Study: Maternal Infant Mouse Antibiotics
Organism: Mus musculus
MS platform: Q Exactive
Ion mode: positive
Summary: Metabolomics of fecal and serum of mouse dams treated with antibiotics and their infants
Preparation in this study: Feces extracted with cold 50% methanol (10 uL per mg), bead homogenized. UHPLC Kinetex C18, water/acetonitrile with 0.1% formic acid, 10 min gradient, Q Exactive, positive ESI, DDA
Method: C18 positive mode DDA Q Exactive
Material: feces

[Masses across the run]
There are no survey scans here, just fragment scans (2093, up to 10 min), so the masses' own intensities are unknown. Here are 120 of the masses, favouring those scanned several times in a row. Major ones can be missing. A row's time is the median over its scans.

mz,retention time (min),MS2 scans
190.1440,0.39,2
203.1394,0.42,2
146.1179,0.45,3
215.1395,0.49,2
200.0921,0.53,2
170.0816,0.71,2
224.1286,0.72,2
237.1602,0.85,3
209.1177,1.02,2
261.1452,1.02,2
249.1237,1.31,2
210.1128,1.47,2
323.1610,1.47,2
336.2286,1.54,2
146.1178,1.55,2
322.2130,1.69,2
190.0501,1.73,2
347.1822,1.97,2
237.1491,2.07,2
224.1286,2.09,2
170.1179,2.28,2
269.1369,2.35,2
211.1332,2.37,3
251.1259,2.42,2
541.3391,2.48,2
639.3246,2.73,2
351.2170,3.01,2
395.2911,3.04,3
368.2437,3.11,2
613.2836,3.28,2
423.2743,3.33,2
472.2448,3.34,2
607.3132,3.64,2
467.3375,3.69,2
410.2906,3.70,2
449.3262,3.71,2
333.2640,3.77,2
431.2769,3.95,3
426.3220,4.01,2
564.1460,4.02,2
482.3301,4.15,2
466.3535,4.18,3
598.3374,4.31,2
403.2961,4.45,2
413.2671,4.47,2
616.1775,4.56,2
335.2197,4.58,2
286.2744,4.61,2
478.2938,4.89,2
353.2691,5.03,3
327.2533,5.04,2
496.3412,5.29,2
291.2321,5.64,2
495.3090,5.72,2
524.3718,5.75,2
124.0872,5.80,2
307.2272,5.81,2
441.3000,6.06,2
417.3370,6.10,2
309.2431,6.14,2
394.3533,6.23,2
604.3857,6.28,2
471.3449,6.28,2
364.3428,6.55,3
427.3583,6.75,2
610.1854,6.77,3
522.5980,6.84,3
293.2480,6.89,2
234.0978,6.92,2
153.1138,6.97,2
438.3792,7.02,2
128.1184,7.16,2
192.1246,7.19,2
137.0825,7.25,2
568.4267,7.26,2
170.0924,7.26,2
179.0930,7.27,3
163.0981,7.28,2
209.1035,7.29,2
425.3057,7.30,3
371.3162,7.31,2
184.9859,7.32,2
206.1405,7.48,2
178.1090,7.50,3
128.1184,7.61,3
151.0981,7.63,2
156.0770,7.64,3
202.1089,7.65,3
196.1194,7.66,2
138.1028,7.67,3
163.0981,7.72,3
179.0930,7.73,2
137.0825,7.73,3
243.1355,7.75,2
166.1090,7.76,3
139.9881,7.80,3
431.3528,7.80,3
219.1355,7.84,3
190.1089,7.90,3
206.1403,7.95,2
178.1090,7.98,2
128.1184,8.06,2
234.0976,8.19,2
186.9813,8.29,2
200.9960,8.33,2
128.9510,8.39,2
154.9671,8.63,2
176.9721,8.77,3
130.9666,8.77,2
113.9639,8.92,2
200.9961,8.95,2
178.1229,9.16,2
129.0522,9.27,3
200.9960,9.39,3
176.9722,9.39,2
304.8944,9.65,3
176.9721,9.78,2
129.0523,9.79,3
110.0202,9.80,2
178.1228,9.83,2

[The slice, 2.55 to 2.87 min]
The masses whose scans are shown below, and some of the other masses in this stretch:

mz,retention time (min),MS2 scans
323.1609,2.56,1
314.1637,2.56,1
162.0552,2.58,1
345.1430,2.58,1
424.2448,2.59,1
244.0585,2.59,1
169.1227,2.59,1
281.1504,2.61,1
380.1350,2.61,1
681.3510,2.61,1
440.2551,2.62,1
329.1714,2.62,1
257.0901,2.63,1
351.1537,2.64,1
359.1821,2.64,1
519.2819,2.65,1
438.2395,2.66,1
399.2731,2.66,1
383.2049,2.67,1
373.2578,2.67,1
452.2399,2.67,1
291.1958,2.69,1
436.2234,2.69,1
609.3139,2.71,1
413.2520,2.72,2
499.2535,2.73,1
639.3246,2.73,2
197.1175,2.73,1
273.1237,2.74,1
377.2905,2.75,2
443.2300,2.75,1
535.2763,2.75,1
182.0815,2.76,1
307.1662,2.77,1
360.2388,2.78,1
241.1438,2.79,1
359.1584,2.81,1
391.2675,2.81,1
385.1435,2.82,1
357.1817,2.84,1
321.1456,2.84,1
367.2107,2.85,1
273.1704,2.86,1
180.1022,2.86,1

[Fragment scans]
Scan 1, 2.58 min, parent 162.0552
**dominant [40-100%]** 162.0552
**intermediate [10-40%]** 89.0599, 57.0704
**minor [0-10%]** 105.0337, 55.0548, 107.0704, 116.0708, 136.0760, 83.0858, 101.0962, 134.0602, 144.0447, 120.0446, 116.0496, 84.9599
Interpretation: Ion formula probably C9H8NO2+.

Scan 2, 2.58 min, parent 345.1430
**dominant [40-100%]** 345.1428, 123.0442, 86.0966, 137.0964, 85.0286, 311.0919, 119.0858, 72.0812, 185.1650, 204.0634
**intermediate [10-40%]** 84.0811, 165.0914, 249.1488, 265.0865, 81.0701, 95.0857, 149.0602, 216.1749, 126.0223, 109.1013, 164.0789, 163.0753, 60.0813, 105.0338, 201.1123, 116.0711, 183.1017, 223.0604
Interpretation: Ion formula probably C16H22N2NaO5+. This ion alone may not settle the call.
Peak assignments: m/z 345.1428 C16H22N2NaO5+ (precursor); m/z 249.1488 C15H21O3+ (CHN2NaO2 lost); m/z 223.0604 C11H11O5+; m/z 204.0634 C9H11NNaO3+; m/z 201.1123 C10H17O4+; m/z 183.1017 C10H15O3+; m/z 165.0914 C10H13O2+; m/z 163.0753 C10H11O2+; m/z 149.0602 C9H9O2+; m/z 137.0964 C9H13O+; m/z 123.0442 C7H7O2+; m/z 119.0858 C9H11+; m/z 116.0711 C5H10NO2+; m/z 109.1013 C8H13+; m/z 105.0338 C7H5O+; m/z 95.0857 C7H11+; m/z 86.0966 C5H12N+; m/z 85.0286 C4H5O2+; m/z 84.0811 C5H10N+; m/z 81.0701 C6H9+; m/z 72.0812 C4H10N+; m/z 60.0813 C3H10N+

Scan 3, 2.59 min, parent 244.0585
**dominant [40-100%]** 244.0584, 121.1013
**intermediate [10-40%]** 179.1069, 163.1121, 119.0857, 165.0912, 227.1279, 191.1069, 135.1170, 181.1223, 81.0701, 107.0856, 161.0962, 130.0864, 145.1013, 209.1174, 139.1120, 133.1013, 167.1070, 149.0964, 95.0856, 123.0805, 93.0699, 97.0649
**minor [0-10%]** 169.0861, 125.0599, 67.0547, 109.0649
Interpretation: Ion formula C11H11NNaO4+; adduct and structure open. This ion alone may not settle the call. Some main peaks are unassigned, so the spectrum may be mixed.

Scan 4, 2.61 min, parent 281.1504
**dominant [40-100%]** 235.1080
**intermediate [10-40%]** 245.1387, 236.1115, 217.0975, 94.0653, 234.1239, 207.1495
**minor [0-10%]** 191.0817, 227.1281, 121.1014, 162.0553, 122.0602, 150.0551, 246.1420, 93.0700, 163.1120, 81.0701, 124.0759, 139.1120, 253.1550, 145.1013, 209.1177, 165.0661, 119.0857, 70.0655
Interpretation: Ion formula probably C14H21N2O4+. This ion alone may not settle the call.
Peak assignments: m/z 235.1080 C12H15N2O3+ (C2H6O lost); m/z 227.1281 C12H19O4+ (C2H2N2 lost); m/z 217.0975 C12H13N2O2+; m/z 207.1495 C12H19N2O+ (C2H2O3 lost); m/z 191.0817 C10H11N2O2+ (C4H10O2 lost); m/z 163.1120 C11H15O+; m/z 162.0553 C9H8NO2+; m/z 150.0551 C8H8NO2+; m/z 122.0602 C7H8NO+; m/z 94.0653 C6H8N+; m/z 93.0700 C7H9+; m/z 81.0701 C6H9+

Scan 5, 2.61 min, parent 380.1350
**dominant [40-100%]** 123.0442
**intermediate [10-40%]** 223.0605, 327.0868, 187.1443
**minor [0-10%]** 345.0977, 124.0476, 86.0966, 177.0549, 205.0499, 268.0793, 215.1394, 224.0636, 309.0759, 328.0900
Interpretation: Fragments with one fitting formula: 123.0442 C7H7O2+, 86.0966 C5H12N+. Formula: undetermined. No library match.

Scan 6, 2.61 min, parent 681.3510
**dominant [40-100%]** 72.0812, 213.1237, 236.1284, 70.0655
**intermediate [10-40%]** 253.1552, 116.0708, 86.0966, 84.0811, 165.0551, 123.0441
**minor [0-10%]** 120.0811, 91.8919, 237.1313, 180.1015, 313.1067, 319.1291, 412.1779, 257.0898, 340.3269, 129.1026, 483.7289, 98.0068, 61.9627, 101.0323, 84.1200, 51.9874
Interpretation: Fragments with one fitting formula: 129.1026 C6H13N2O+, 123.0441 C7H7O2+, 120.0811 C8H10N+, 116.0708 C5H10NO2+, 86.0966 C5H12N+, 84.0811 C5H10N+, 72.0812 C4H10N+, 70.0655 C4H8N+. Formula: undetermined. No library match.

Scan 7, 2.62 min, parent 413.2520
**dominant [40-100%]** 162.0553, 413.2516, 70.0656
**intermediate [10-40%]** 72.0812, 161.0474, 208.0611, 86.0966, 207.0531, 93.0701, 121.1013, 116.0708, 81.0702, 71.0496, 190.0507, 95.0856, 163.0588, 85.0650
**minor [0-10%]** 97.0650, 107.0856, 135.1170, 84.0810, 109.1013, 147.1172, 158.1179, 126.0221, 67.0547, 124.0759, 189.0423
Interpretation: Fragments with one fitting formula: 158.1179 C8H16NO2+, 147.1172 C11H15+, 135.1170 C10H15+, 124.0759 C7H10NO+, 116.0708 C5H10NO2+, 109.1013 C8H13+, 107.0856 C8H11+, 97.0650 C6H9O+, 95.0856 C7H11+, 93.0701 C7H9+, 86.0966 C5H12N+, 85.0650 C5H9O+, 84.0810 C5H10N+, 81.0702 C6H9+, 72.0812 C4H10N+, 71.0496 C4H7O+, 70.0656 C4H8N+, 67.0547 C5H7+. Formula: undetermined. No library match.

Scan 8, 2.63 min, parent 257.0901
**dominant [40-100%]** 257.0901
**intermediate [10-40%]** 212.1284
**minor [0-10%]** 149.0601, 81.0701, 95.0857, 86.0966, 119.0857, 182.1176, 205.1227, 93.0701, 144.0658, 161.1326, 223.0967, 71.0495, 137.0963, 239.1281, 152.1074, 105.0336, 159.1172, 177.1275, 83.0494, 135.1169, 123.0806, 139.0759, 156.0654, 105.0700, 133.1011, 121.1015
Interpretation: Ion formula C12H14N2NaO3+; adduct and structure open. This ion alone may not settle the call.

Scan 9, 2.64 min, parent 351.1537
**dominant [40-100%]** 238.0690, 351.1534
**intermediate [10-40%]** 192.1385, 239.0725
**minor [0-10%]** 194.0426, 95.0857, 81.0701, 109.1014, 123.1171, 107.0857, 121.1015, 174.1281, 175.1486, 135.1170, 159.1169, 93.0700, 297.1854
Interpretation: C15H24N2NaO6+; most likely C15H24N2O6 as [M+Na]+. No structure assigned. Likely class: Carboxylic acids and derivatives. This ion alone may not settle the call.
Peak assignments: m/z 351.1534 C15H24N2NaO6+ (precursor); m/z 238.0690 C9H13NNaO5+; m/z 194.0426 C7H9NNaO4+; m/z 192.1385 C12H18NO+; m/z 123.1171 C9H15+; m/z 109.1014 C8H13+; m/z 107.0857 C8H11+; m/z 95.0857 C7H11+; m/z 81.0701 C6H9+

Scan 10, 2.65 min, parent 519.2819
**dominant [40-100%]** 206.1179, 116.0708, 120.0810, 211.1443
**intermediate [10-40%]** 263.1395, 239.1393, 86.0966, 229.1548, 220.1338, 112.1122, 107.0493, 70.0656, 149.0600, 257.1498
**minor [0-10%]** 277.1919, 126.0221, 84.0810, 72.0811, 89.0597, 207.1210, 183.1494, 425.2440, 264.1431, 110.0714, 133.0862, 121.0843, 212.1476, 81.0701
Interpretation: C26H39N4O7+; most likely C26H38N4O7 as [M+H]+. No structure assigned. Likely class: Carboxylic acids and derivatives.
Peak assignments: m/z 425.2440 C25H33N2O4+ (CH6N2O3 lost); m/z 277.1919 C16H25N2O2+; m/z 263.1395 C14H19N2O3+; m/z 257.1498 C12H21N2O4+; m/z 239.1393 C12H19N2O3+; m/z 229.1548 C11H21N2O3+; m/z 220.1338 C13H18NO2+; m/z 211.1443 C11H19N2O2+; m/z 206.1179 C12H16NO2+; m/z 183.1494 C10H19N2O+; m/z 149.0600 C9H9O2+; m/z 120.0810 C8H10N+; m/z 116.0708 C5H10NO2+; m/z 112.1122 C7H14N+; m/z 110.0714 C5H8N3+; m/z 107.0493 C7H7O+; m/z 86.0966 C5H12N+; m/z 84.0810 C5H10N+; m/z 81.0701 C6H9+; m/z 72.0811 C4H10N+; m/z 70.0656 C4H8N+

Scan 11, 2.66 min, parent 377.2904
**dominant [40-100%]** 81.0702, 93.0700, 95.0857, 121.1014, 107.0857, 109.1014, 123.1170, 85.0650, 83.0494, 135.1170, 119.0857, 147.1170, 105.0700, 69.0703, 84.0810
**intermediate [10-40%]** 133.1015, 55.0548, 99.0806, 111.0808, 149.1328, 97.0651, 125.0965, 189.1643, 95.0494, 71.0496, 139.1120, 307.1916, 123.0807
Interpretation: Fragments with one fitting formula: 149.1328 C11H17+, 147.1170 C11H15+, 139.1120 C9H15O+, 135.1170 C10H15+, 133.1015 C10H13+, 125.0965 C8H13O+, 123.1170 C9H15+, 123.0807 C8H11O+, 119.0857 C9H11+, 111.0808 C7H11O+, 109.1014 C8H13+, 107.0857 C8H11+, 105.0700 C8H9+, 99.0806 C6H11O+, 97.0651 C6H9O+, 95.0857 C7H11+, 95.0494 C6H7O+, 93.0700 C7H9+, 85.0650 C5H9O+, 84.0810 C5H10N+, 83.0494 C5H7O+, 81.0702 C6H9+, 71.0496 C4H7O+, 69.0703 C5H9+. Formula: undetermined. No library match.

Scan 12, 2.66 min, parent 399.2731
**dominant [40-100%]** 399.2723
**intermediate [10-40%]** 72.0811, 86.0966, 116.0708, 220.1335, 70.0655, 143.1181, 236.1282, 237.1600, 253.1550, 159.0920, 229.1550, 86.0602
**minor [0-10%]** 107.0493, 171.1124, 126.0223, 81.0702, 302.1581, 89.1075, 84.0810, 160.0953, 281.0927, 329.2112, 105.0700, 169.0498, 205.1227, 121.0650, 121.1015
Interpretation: Fragments with one fitting formula: 169.0498 C8H9O4+, 159.0920 C10H11N2+, 143.1181 C7H15N2O+, 121.0650 C8H9O+, 116.0708 C5H10NO2+, 107.0493 C7H7O+, 105.0700 C8H9+, 89.1075 C4H13N2+, 86.0966 C5H12N+, 86.0602 C4H8NO+, 84.0810 C5H10N+, 81.0702 C6H9+, 72.0811 C4H10N+, 70.0655 C4H8N+. Formula: undetermined. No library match.

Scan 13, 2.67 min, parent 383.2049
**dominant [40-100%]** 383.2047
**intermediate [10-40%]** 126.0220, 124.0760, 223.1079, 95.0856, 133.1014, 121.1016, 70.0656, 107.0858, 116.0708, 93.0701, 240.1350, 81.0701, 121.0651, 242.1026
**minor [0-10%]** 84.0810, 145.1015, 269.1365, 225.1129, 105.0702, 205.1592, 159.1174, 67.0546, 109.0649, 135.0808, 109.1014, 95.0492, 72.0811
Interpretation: Fragments with one fitting formula: 159.1174 C12H15+, 145.1015 C11H13+, 135.0808 C9H11O+, 133.1014 C10H13+, 124.0760 C7H10NO+, 121.0651 C8H9O+, 116.0708 C5H10NO2+, 109.1014 C8H13+, 109.0649 C7H9O+, 107.0858 C8H11+, 105.0702 C8H9+, 95.0856 C7H11+, 95.0492 C6H7O+, 93.0701 C7H9+, 84.0810 C5H10N+, 81.0701 C6H9+, 72.0811 C4H10N+, 70.0656 C4H8N+, 67.0546 C5H7+. Formula: undetermined. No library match.

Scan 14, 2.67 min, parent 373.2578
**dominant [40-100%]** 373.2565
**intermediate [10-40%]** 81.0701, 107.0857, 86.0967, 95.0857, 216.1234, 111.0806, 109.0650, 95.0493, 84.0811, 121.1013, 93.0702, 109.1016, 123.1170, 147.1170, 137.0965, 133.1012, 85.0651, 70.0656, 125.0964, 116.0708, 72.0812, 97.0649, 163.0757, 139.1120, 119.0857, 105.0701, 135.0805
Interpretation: Fragments with one fitting formula: 147.1170 C11H15+, 139.1120 C9H15O+, 137.0965 C9H13O+, 135.0805 C9H11O+, 133.1012 C10H13+, 125.0964 C8H13O+, 123.1170 C9H15+, 119.0857 C9H11+, 116.0708 C5H10NO2+, 111.0806 C7H11O+, 109.1016 C8H13+, 109.0650 C7H9O+, 107.0857 C8H11+, 105.0701 C8H9+, 97.0649 C6H9O+, 95.0857 C7H11+, 95.0493 C6H7O+, 93.0702 C7H9+, 86.0967 C5H12N+, 85.0651 C5H9O+, 84.0811 C5H10N+, 81.0701 C6H9+, 72.0812 C4H10N+, 70.0656 C4H8N+. Formula: undetermined. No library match.

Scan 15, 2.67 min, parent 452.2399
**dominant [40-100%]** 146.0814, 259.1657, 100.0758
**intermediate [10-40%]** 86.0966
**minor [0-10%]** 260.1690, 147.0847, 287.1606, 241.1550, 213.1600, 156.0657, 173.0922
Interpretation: C22H34N3O7+; most likely C22H33N3O7 as [M+H]+. No structure assigned. Likely class: Carboxylic acids and derivatives.
Peak assignments: m/z 287.1606 C13H23N2O5+; m/z 259.1657 C12H23N2O4+; m/z 241.1550 C12H21N2O3+; m/z 213.1600 C11H21N2O2+; m/z 146.0814 C6H12NO3+; m/z 100.0758 C5H10NO+; m/z 86.0966 C5H12N+

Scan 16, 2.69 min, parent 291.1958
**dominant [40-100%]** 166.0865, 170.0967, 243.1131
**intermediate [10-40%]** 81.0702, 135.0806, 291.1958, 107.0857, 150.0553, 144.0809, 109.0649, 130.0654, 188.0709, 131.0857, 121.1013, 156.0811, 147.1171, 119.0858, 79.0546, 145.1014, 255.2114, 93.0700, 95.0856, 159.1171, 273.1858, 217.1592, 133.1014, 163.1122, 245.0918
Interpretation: Ion formula C18H27O3+; adduct and structure open. This scan alone may not settle the call.
Peak assignments: m/z 291.1958 C18H27O3+ (precursor); m/z 273.1858 C18H25O2+ (H2O lost); m/z 217.1592 C15H21O+ (C3H6O2 lost); m/z 163.1122 C11H15O+; m/z 159.1171 C12H15+; m/z 147.1171 C11H15+; m/z 145.1014 C11H13+; m/z 135.0806 C9H11O+; m/z 133.1014 C10H13+; m/z 131.0857 C10H11+; m/z 119.0858 C9H11+; m/z 109.0649 C7H9O+; m/z 107.0857 C8H11+; m/z 95.0856 C7H11+; m/z 93.0700 C7H9+; m/z 81.0702 C6H9+; m/z 79.0546 C6H7+

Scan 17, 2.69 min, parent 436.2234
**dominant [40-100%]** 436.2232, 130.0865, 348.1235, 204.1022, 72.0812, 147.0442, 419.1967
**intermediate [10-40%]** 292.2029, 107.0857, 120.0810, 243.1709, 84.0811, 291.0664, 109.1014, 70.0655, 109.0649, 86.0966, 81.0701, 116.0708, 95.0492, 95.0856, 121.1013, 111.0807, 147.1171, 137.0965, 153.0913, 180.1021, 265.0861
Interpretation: Ion formula probably C25H30N3O4+. This scan alone may not settle the call.
Peak assignments: m/z 436.2232 C25H30N3O4+ (precursor); m/z 419.1967 C25H27N2O4+ (NH3 lost); m/z 348.1235 C21H18NO4+ (C4H12N2 lost); m/z 291.0664 C18H11O4+; m/z 265.0861 C17H13O3+; m/z 243.1709 C12H23N2O3+; m/z 204.1022 C12H14NO2+; m/z 180.1021 C10H14NO2+; m/z 153.0913 C9H13O2+; m/z 147.1171 C11H15+; m/z 147.0442 C9H7O2+; m/z 137.0965 C9H13O+; m/z 130.0865 C6H12NO2+; m/z 120.0810 C8H10N+; m/z 116.0708 C5H10NO2+; m/z 111.0807 C7H11O+; m/z 109.1014 C8H13+; m/z 109.0649 C7H9O+; m/z 107.0857 C8H11+; m/z 95.0856 C7H11+; m/z 95.0492 C6H7O+; m/z 86.0966 C5H12N+; m/z 84.0811 C5H10N+; m/z 81.0701 C6H9+; m/z 72.0812 C4H10N+; m/z 70.0655 C4H8N+

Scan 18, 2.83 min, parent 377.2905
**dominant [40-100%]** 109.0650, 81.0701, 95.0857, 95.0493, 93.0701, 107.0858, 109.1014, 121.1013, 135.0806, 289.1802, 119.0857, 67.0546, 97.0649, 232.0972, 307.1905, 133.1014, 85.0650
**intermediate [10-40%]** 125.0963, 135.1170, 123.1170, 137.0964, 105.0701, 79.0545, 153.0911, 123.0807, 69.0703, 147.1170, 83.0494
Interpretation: C20H41O6+; most likely C20H40O6 as [M+H]+. No structure assigned. This scan alone may not settle the call.
Peak assignments: m/z 153.0911 C9H13O2+; m/z 147.1170 C11H15+; m/z 137.0964 C9H13O+; m/z 135.1170 C10H15+; m/z 135.0806 C9H11O+; m/z 133.1014 C10H13+; m/z 125.0963 C8H13O+; m/z 123.1170 C9H15+; m/z 123.0807 C8H11O+; m/z 119.0857 C9H11+; m/z 109.1014 C8H13+; m/z 109.0650 C7H9O+; m/z 107.0858 C8H11+; m/z 105.0701 C8H9+; m/z 97.0649 C6H9O+; m/z 95.0857 C7H11+; m/z 95.0493 C6H7O+; m/z 93.0701 C7H9+; m/z 85.0650 C5H9O+; m/z 83.0494 C5H7O+; m/z 81.0701 C6H9+; m/z 79.0545 C6H7+; m/z 69.0703 C5H9+; m/z 67.0546 C5H7+

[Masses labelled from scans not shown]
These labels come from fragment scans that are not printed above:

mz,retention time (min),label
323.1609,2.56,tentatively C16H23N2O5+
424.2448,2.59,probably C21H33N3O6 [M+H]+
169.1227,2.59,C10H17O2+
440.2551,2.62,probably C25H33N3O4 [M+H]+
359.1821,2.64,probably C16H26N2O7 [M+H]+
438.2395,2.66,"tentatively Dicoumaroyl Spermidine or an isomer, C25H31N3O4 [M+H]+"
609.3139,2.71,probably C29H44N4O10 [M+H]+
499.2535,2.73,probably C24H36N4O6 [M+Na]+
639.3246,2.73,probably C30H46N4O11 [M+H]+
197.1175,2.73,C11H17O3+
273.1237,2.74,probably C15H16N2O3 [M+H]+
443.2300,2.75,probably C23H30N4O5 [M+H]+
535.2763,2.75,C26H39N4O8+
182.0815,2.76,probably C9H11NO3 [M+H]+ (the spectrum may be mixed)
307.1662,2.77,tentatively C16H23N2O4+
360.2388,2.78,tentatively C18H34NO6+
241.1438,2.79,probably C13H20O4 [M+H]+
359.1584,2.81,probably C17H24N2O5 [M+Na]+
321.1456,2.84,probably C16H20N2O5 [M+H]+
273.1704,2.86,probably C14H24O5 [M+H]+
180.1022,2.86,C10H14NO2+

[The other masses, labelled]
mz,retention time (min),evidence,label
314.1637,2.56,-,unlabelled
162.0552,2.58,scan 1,tentatively C9H8NO2+
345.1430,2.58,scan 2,tentatively C16H22N2NaO5+
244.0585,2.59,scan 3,probably C11H11NNaO4+ (the spectrum may be mixed)
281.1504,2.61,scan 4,tentatively C14H21N2O4+
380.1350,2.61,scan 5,unlabelled
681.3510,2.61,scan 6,unlabelled
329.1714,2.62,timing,probably [M+H]+ of the molecule that gives 351.1537 (C15H24N2O6)
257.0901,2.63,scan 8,probably C12H14N2NaO3+
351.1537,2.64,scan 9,probably C15H24N2O6 [M+Na]+
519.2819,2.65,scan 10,probably C26H38N4O7 [M+H]+
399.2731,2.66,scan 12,unlabelled
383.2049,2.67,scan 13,unlabelled
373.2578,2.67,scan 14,unlabelled
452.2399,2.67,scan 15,probably C22H33N3O7 [M+H]+
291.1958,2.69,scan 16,probably C18H27O3+
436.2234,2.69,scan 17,tentatively C25H30N3O4+
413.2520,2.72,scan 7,unlabelled
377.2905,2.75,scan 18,probably C20H40O6 [M+H]+
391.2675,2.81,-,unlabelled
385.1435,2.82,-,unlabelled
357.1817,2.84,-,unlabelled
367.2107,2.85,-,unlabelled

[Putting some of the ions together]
- At 2.64 min, 2 masses probably come from one molecule, C15H24N2O6: 351.1537 [M+Na]+ and 329.1714 [M+H]+.